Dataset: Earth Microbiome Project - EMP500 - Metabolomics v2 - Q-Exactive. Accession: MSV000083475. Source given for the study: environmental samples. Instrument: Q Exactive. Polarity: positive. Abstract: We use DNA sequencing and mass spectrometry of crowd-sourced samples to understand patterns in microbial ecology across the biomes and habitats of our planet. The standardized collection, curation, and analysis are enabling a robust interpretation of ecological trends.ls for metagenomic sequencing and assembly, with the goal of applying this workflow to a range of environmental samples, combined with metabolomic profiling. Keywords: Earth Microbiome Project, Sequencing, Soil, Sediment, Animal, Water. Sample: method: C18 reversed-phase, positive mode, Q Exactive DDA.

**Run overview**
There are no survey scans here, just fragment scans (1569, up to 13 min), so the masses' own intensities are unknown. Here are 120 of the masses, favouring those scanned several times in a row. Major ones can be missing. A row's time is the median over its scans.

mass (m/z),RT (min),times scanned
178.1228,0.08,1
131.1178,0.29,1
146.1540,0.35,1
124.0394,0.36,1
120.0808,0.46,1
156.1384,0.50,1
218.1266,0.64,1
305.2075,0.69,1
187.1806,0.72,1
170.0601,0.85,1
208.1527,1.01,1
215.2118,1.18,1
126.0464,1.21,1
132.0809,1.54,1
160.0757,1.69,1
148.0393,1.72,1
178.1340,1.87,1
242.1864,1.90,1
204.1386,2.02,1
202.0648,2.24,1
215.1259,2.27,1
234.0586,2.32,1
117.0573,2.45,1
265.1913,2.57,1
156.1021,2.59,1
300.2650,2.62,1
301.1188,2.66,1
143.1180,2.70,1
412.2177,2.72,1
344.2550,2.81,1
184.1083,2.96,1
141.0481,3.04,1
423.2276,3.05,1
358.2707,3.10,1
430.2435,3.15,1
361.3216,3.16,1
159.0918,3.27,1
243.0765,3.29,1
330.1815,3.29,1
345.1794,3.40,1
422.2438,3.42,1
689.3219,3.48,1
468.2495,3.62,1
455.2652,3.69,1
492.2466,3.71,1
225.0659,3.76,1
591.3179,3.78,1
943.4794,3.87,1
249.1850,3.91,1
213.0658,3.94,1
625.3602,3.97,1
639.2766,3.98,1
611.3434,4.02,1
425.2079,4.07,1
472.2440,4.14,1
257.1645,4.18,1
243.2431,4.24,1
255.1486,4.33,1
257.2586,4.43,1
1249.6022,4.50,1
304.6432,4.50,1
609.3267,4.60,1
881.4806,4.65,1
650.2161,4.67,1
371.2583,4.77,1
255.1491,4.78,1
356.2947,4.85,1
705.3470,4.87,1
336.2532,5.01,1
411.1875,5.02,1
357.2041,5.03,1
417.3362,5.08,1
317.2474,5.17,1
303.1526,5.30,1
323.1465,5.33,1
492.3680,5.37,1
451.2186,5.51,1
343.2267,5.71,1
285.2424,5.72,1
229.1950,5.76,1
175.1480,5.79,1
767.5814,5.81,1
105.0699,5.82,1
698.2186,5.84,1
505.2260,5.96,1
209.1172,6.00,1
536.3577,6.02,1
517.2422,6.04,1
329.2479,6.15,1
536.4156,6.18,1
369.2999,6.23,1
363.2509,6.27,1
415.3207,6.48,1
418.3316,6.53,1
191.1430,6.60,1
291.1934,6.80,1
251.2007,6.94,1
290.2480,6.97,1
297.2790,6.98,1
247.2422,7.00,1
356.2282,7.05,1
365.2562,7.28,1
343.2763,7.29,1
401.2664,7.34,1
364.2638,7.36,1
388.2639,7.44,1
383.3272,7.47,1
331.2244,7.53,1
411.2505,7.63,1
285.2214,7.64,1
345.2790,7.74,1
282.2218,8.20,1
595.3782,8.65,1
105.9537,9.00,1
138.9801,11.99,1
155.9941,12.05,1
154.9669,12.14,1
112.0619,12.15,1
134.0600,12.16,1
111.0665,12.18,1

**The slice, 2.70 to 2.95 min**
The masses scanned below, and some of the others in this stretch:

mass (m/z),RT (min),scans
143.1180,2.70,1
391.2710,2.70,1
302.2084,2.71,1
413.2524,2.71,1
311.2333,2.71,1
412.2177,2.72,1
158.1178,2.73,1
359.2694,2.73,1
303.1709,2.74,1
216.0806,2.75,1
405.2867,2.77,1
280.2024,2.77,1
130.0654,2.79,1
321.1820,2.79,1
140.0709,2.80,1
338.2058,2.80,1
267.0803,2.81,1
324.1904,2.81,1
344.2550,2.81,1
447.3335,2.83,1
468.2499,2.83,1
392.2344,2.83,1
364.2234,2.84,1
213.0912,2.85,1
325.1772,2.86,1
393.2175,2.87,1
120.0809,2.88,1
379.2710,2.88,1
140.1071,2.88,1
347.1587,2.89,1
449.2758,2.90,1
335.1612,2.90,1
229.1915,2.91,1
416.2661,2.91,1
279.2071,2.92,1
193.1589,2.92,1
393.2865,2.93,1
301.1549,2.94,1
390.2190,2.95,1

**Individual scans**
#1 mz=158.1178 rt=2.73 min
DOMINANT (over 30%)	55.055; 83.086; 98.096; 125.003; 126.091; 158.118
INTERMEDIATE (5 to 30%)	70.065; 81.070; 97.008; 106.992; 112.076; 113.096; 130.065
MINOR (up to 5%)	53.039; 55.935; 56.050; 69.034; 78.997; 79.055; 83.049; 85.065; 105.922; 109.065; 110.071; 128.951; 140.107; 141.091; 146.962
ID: Likely formula C8H15NO2 ([M+H]+, ion C8H16NO2+).
Fragment ions:
158.118: precursor
140.107: C8H14NO+
126.091: C7H12NO+
113.096: C7H13O+
112.076: C6H10NO+
98.096: C6H12N+
83.086: C6H11+
81.070: C6H9+
70.065: C4H8N+
55.055: C4H7+

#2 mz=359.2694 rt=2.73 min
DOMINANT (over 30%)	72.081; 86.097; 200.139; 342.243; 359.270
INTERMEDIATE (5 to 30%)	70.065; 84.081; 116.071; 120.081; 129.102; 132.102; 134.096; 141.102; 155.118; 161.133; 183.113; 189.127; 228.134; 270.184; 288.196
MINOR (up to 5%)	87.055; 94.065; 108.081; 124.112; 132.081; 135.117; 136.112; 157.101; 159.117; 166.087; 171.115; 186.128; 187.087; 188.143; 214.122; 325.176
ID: Mass differences fit NH3 to 342.243. By mass alone: 161.133 C12H17+, 155.118 C8H15N2O+, 141.102 C7H13N2O+, 136.112 C9H14N+, 135.117 C10H15+, 134.096 C9H12N+, 132.102 C6H14NO2+, 129.102 C6H13N2O+, 120.081 C8H10N+, 116.071 C5H10NO2+, 86.097 C5H12N+, 84.081 C5H10N+, 72.081 C4H10N+, 70.065 C4H8N+. Possible markers: 86.097 (leucine or isoleucine immonium), 70.065 (proline immonium).

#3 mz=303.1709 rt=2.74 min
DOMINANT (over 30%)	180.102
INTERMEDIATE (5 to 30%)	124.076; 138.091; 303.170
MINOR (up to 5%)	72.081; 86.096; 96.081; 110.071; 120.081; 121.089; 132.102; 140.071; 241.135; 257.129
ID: Ion formula probably C17H23N2O3+.
Fragment ions:
303.170: precursor
180.102: C10H14NO2+
138.091: C8H12NO+
124.076: C7H10NO+

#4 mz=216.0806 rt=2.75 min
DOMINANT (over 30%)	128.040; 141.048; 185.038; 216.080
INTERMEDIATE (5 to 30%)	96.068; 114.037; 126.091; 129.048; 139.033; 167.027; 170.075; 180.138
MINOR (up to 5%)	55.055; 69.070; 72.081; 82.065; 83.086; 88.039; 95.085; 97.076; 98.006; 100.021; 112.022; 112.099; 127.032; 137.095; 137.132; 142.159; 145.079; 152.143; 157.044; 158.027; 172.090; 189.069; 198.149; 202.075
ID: [M+H]+ of C8H13N3O2S; best candidate, uncertain: Ovothiol B, CNC(Cc1c(S)ncn1C)C(=O)O. Likely class: Carboxylic acids and derivatives.
Fragment ions:
216.080: precursor
185.038: C7H9N2O2S+
170.075: C7H12N3S+
167.027: C7H7N2OS+
141.048: C6H9N2S+
139.033: C6H7N2S+
129.048: C5H9N2S+
126.091: C7H12NO+
114.037: C5H8NS+
83.086: C6H11+
Possible structures for C8H13N3O2S [M+H]+ (probability):
Ovothiol B, CNC(Cc1c(S)ncn1C)C(=O)O 55%
not listed 45%

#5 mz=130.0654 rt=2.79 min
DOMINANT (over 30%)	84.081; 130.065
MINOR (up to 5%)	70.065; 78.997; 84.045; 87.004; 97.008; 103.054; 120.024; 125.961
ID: Composition C9H8N+; not identified further. A better scan would help confirm this.

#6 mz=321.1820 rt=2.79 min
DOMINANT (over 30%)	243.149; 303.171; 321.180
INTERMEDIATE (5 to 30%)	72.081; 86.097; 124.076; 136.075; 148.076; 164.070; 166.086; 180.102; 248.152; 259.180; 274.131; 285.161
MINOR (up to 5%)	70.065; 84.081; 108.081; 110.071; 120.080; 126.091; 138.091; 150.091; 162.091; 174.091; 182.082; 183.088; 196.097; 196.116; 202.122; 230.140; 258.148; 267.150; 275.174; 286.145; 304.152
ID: Formula candidates: C17H25N2O4+ 0.78. Top candidate: [M+H]+ of C17H24N2O4. Under C17H25N2O4+: fragments: 303.171 C17H23N2O3+, 259.180 C16H23N2O+, 243.149 C15H19N2O+, 196.097 C10H14NO3+, 180.102 C10H14NO2+, 166.086 C9H12NO2+, 164.070 C9H10NO2+, 148.076 C9H10NO+, 138.091 C8H12NO+, 136.075 C8H10NO+, 124.076 C7H10NO+, 120.080 C8H10N+, 108.081 C7H10N+, 86.097 C5H12N+, 72.081 C4H10N+, 70.065 C4H8N+. Mass differences fit H2O to 303.171, 2 H2O to 285.161.

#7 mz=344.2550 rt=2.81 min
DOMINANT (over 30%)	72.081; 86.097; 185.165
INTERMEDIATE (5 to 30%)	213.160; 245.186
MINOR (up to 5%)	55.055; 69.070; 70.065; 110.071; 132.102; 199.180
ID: Likely formula C17H33N3O4 ([M+H]+, ion C17H34N3O4+). Likely class: Polypeptides.
Fragment ions:
245.186: C12H25N2O3+
213.160: C11H21N2O2+
185.165: C10H21N2O+
86.097: C5H12N+
72.081: C4H10N+
Possible structures for C17H33N3O4 [M+H]+ (probability):
Val-Ile-Ile, CCC(C)C(NC(=O)C(NC(=O)C(N)C(C)C)C(C)CC)C(=O)O 6%
Val-Ile-Leu, CCC(C)C(NC(=O)C(N)C(C)C)C(=O)NC(CC(C)C)C(=O)O 4%
Val-Leu-Ile, CCC(C)C(NC(=O)C(CC(C)C)NC(=O)C(N)C(C)C)C(=O)O 3%
not listed 87%

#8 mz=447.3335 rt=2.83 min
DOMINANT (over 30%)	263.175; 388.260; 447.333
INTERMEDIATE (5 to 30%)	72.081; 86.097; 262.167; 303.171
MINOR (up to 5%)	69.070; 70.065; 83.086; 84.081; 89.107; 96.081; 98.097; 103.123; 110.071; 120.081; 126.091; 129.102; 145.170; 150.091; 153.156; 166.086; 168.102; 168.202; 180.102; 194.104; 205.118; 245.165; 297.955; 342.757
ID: Formula candidates: C25H43N4O3+ 0.38. Mass differences fit C3H9N to 388.260. By mass alone: 86.097 C5H12N+, 72.081 C4H10N+.

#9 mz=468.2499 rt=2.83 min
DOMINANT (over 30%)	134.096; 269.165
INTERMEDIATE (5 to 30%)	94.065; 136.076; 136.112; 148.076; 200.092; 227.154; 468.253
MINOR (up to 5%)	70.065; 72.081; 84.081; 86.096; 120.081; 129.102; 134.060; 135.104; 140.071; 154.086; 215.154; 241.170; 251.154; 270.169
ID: Tentatively COc1cc(C=CC(=O)N(CCCCN)CCCNC(=O)C=Cc2ccc(O)cc2)ccc1O or a related isomer (C26H33N3O5, [M+H]+). A better scan would help confirm this.
Fragment ions:
468.253: precursor
269.165: C17H21N2O+
227.154: C15H19N2+
200.092: C9H14NO4+
148.076: C9H10NO+
136.112: C9H14N+
136.076: C8H10NO+
134.096: C9H12N+
134.060: C8H8NO+
94.065: C6H8N+
Possible structures for C26H33N3O5 [M+H]+ (probability):
COc1cc(C=CC(=O)N(CCCCN)CCCNC(=O)C=Cc2ccc(O)cc2)ccc1O 17%
COc1cc(C=CC(=O)NCCCCNCCCNC(=O)C=Cc2ccc(O)cc2)ccc1O 6%
not listed 77%

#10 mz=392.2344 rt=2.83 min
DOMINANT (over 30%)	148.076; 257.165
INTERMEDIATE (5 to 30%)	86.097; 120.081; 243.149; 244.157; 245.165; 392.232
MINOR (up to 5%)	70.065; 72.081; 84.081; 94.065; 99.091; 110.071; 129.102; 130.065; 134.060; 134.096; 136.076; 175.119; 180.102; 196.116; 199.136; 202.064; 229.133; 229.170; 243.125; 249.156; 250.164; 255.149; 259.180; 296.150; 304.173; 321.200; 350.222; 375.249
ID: Formula candidates: C24H30N3O2+ 0.11. By mass alone: 120.081 C8H10N+, 86.097 C5H12N+.

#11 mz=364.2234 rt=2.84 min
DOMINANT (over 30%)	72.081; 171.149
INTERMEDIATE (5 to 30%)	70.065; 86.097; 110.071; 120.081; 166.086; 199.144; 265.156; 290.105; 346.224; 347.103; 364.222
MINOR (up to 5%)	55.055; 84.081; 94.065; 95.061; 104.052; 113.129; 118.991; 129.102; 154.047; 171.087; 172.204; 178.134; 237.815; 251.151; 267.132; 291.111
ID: [M+H]+ of C19H29N3O4; probably Val-Val-Phe, CC(C)C(N)C(=O)NC(C(=O)NC(Cc1ccccc1)C(=O)O)C(C)C or a near isomer.
Fragment ions:
364.222: precursor
265.156: C14H21N2O3+
199.144: C10H19N2O2+
171.149: C9H19N2O+
166.086: C9H12NO2+
120.081: C8H10N+
110.071: C5H8N3+
86.097: C5H12N+
72.081: C4H10N+
70.065: C4H8N+

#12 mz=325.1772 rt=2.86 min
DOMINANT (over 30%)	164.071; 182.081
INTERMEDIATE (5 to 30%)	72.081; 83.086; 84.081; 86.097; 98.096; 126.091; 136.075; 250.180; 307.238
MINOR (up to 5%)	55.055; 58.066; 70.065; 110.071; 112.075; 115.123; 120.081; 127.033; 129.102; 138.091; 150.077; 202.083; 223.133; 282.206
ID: Ion formula probably C16H25N2O5+. This spectrum alone may not be enough to confirm it.
Fragment ions:
250.180: C15H24NO2+
182.081: C9H12NO3+
164.071: C9H10NO2+
136.075: C8H10NO+
126.091: C7H12NO+
98.096: C6H12N+
86.097: C5H12N+
84.081: C5H10N+
83.086: C6H11+
72.081: C4H10N+
70.065: C4H8N+

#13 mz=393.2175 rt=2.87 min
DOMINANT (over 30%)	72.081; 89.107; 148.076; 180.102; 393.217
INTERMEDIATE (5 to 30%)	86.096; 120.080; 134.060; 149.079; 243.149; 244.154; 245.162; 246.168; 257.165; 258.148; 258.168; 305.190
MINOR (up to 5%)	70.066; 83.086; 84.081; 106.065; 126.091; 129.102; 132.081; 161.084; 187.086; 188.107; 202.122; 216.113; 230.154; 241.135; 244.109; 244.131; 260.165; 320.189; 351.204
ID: Formula candidates: C24H29N2O3+ 0.45. By mass alone: 120.080 C8H10N+, 89.107 C4H13N2+, 86.096 C5H12N+, 72.081 C4H10N+.

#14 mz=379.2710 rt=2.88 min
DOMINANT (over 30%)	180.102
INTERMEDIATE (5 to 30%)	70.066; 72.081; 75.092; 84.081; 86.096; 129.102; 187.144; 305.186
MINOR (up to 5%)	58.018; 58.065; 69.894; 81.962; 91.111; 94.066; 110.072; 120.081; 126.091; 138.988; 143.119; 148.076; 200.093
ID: Formula candidates: C20H35N4O3+ 0.13. By mass alone: 129.102 C6H13N2O+, 86.096 C5H12N+, 84.081 C5H10N+, 75.092 C3H11N2+, 72.081 C4H10N+, 70.066 C4H8N+. Possible markers: 86.096 (leucine or isoleucine immonium).

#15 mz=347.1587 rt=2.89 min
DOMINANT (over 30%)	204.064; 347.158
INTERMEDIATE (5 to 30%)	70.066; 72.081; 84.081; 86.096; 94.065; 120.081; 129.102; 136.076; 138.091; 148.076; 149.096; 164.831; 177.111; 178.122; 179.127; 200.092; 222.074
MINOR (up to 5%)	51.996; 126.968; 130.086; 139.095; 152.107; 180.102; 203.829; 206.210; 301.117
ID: Ion formula probably C16H24N2NaO5+. A better scan would help confirm this.
Fragment ions:
347.158: precursor
301.117: C14H18N2NaO4+
222.074: C9H13NNaO4+
204.064: C9H11NNaO3+
200.092: C9H14NO4+
180.102: C10H14NO2+
178.122: C11H16NO+
152.107: C9H14NO+
149.096: C10H13O+
148.076: C9H10NO+
138.091: C8H12NO+
136.076: C8H10NO+
130.086: C6H12NO2+
129.102: C6H13N2O+
120.081: C8H10N+
94.065: C6H8N+
86.096: C5H12N+
84.081: C5H10N+
72.081: C4H10N+
70.066: C4H8N+

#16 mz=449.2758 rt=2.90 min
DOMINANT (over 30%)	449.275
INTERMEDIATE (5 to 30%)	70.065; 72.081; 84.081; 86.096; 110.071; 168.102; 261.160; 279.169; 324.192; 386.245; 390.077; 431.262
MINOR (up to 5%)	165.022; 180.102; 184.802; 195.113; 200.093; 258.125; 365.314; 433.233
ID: Ion formula probably C23H37N4O5+. Another ion of the same compound would help confirm this.
Fragment ions:
449.275: precursor
386.245: C22H32N3O3+
324.192: C16H26N3O4+
279.169: C15H23N2O3+
261.160: C15H21N2O2+
258.125: C16H18O3+•
200.093: C9H14NO4+
195.113: C10H15N2O2+
180.102: C10H14NO2+
168.102: C9H14NO2+
110.071: C5H8N3+
86.096: C5H12N+
84.081: C5H10N+
72.081: C4H10N+
70.065: C4H8N+

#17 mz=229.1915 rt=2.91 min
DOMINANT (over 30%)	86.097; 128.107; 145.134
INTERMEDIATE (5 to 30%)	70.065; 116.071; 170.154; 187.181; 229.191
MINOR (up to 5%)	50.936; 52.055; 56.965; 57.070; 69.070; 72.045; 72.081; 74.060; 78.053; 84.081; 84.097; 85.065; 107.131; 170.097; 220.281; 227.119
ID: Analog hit: a known compound | CCC(=O)NCCCCCNC(C)=O | [M+H]+ | delta +28.0313 | +C2H4. So [M+H]+ of C12H24N2O2. The link is tentative.
Fragment ions:
229.191: precursor
187.181: C10H23N2O+
170.154: C10H20NO+
145.134: C7H17N2O+
128.107: C7H14NO+
116.071: C5H10NO2+
86.097: C5H12N+
85.065: C5H9O+
84.081: C5H10N+
74.060: C3H8NO+
72.081: C4H10N+
72.045: C3H6NO+
70.065: C4H8N+
69.070: C5H9+

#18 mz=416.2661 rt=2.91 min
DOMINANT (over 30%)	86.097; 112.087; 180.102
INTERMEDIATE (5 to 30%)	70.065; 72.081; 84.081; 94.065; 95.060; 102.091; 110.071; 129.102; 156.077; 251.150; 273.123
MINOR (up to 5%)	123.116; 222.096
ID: Formula candidates: C22H34N5O3+ 0.45. By mass alone: 156.077 C6H10N3O2+, 129.102 C6H13N2O+, 112.087 C5H10N3+, 110.071 C5H8N3+, 102.091 C5H12NO+, 95.060 C5H7N2+, 94.065 C6H8N+, 86.097 C5H12N+, 84.081 C5H10N+, 72.081 C4H10N+, 70.065 C4H8N+. Possible markers: 86.097 (leucine or isoleucine immonium).

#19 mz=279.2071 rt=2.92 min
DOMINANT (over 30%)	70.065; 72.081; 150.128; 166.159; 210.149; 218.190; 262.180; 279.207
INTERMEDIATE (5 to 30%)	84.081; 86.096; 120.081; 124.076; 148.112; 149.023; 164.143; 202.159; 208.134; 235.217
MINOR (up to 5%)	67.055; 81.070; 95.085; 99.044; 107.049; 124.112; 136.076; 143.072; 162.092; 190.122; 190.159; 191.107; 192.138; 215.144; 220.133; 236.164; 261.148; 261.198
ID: Likely formula C16H26N2O2 ([M+H]+, ion C16H27N2O2+).
Fragment ions:
279.207: precursor
262.180: C16H24NO2+
235.217: C15H27N2+
218.190: C15H24N+
210.149: C12H20NO2+
208.134: C12H18NO2+
202.159: C14H20N+
190.159: C13H20N+
190.122: C12H16NO+
166.159: C11H20N+
164.143: C11H18N+
150.128: C10H16N+
148.112: C10H14N+
136.076: C8H10NO+
124.076: C7H10NO+
120.081: C8H10N+
95.085: C7H11+
86.096: C5H12N+
84.081: C5H10N+
81.070: C6H9+
72.081: C4H10N+
70.065: C4H8N+
67.055: C5H7+

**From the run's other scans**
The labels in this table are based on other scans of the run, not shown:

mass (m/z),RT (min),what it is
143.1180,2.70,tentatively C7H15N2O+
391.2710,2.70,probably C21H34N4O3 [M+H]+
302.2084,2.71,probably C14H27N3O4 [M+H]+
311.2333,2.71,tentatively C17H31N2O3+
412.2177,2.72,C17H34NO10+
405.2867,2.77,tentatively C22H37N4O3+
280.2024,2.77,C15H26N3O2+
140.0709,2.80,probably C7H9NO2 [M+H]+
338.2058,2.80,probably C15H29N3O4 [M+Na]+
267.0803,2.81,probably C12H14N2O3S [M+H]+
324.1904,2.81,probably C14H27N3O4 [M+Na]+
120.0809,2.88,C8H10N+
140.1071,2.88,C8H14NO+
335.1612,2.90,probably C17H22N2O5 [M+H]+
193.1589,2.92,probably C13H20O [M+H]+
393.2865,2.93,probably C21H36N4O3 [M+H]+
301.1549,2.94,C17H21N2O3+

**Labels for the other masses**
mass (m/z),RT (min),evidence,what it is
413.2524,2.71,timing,probably [M+Na]+ of the molecule that gives 391.2710 (C21H34N4O3)
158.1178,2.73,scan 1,probably C8H15NO2 [M+H]+
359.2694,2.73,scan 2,unknown
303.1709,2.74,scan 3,tentatively C17H23N2O3+
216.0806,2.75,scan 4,"tentatively Ovothiol B, C8H13N3O2S [M+H]+"
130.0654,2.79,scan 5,probably C9H8N+
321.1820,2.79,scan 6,unknown
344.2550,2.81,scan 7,probably C17H33N3O4 [M+H]+
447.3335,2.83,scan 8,unknown
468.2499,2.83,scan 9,"tentatively COc1cc(C=CC(=O)N(CCCCN)CCCNC(=O)C=Cc2ccc(O)cc2)ccc1O or an isomer, C26H33N3O5 [M+H]+"
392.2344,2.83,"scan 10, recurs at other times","unknown (perhaps background, or a peak's tail)"
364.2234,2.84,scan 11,"likely Val-Val-Phe or an isomer, C19H29N3O4 [M+H]+"
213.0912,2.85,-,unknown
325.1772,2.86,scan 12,tentatively C16H25N2O5+
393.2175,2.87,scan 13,unknown
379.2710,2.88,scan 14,unknown
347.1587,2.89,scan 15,tentatively C16H24N2NaO5+
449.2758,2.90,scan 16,tentatively C23H37N4O5+
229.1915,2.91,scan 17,probably C12H24N2O2 [M+H]+
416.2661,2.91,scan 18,unknown
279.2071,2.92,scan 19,probably C16H26N2O2 [M+H]+
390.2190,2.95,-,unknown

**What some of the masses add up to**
- At 2.70 min, 2 masses probably come from one molecule, C21H34N4O3: 391.2710 [M+H]+ and 413.2524 [M+Na]+.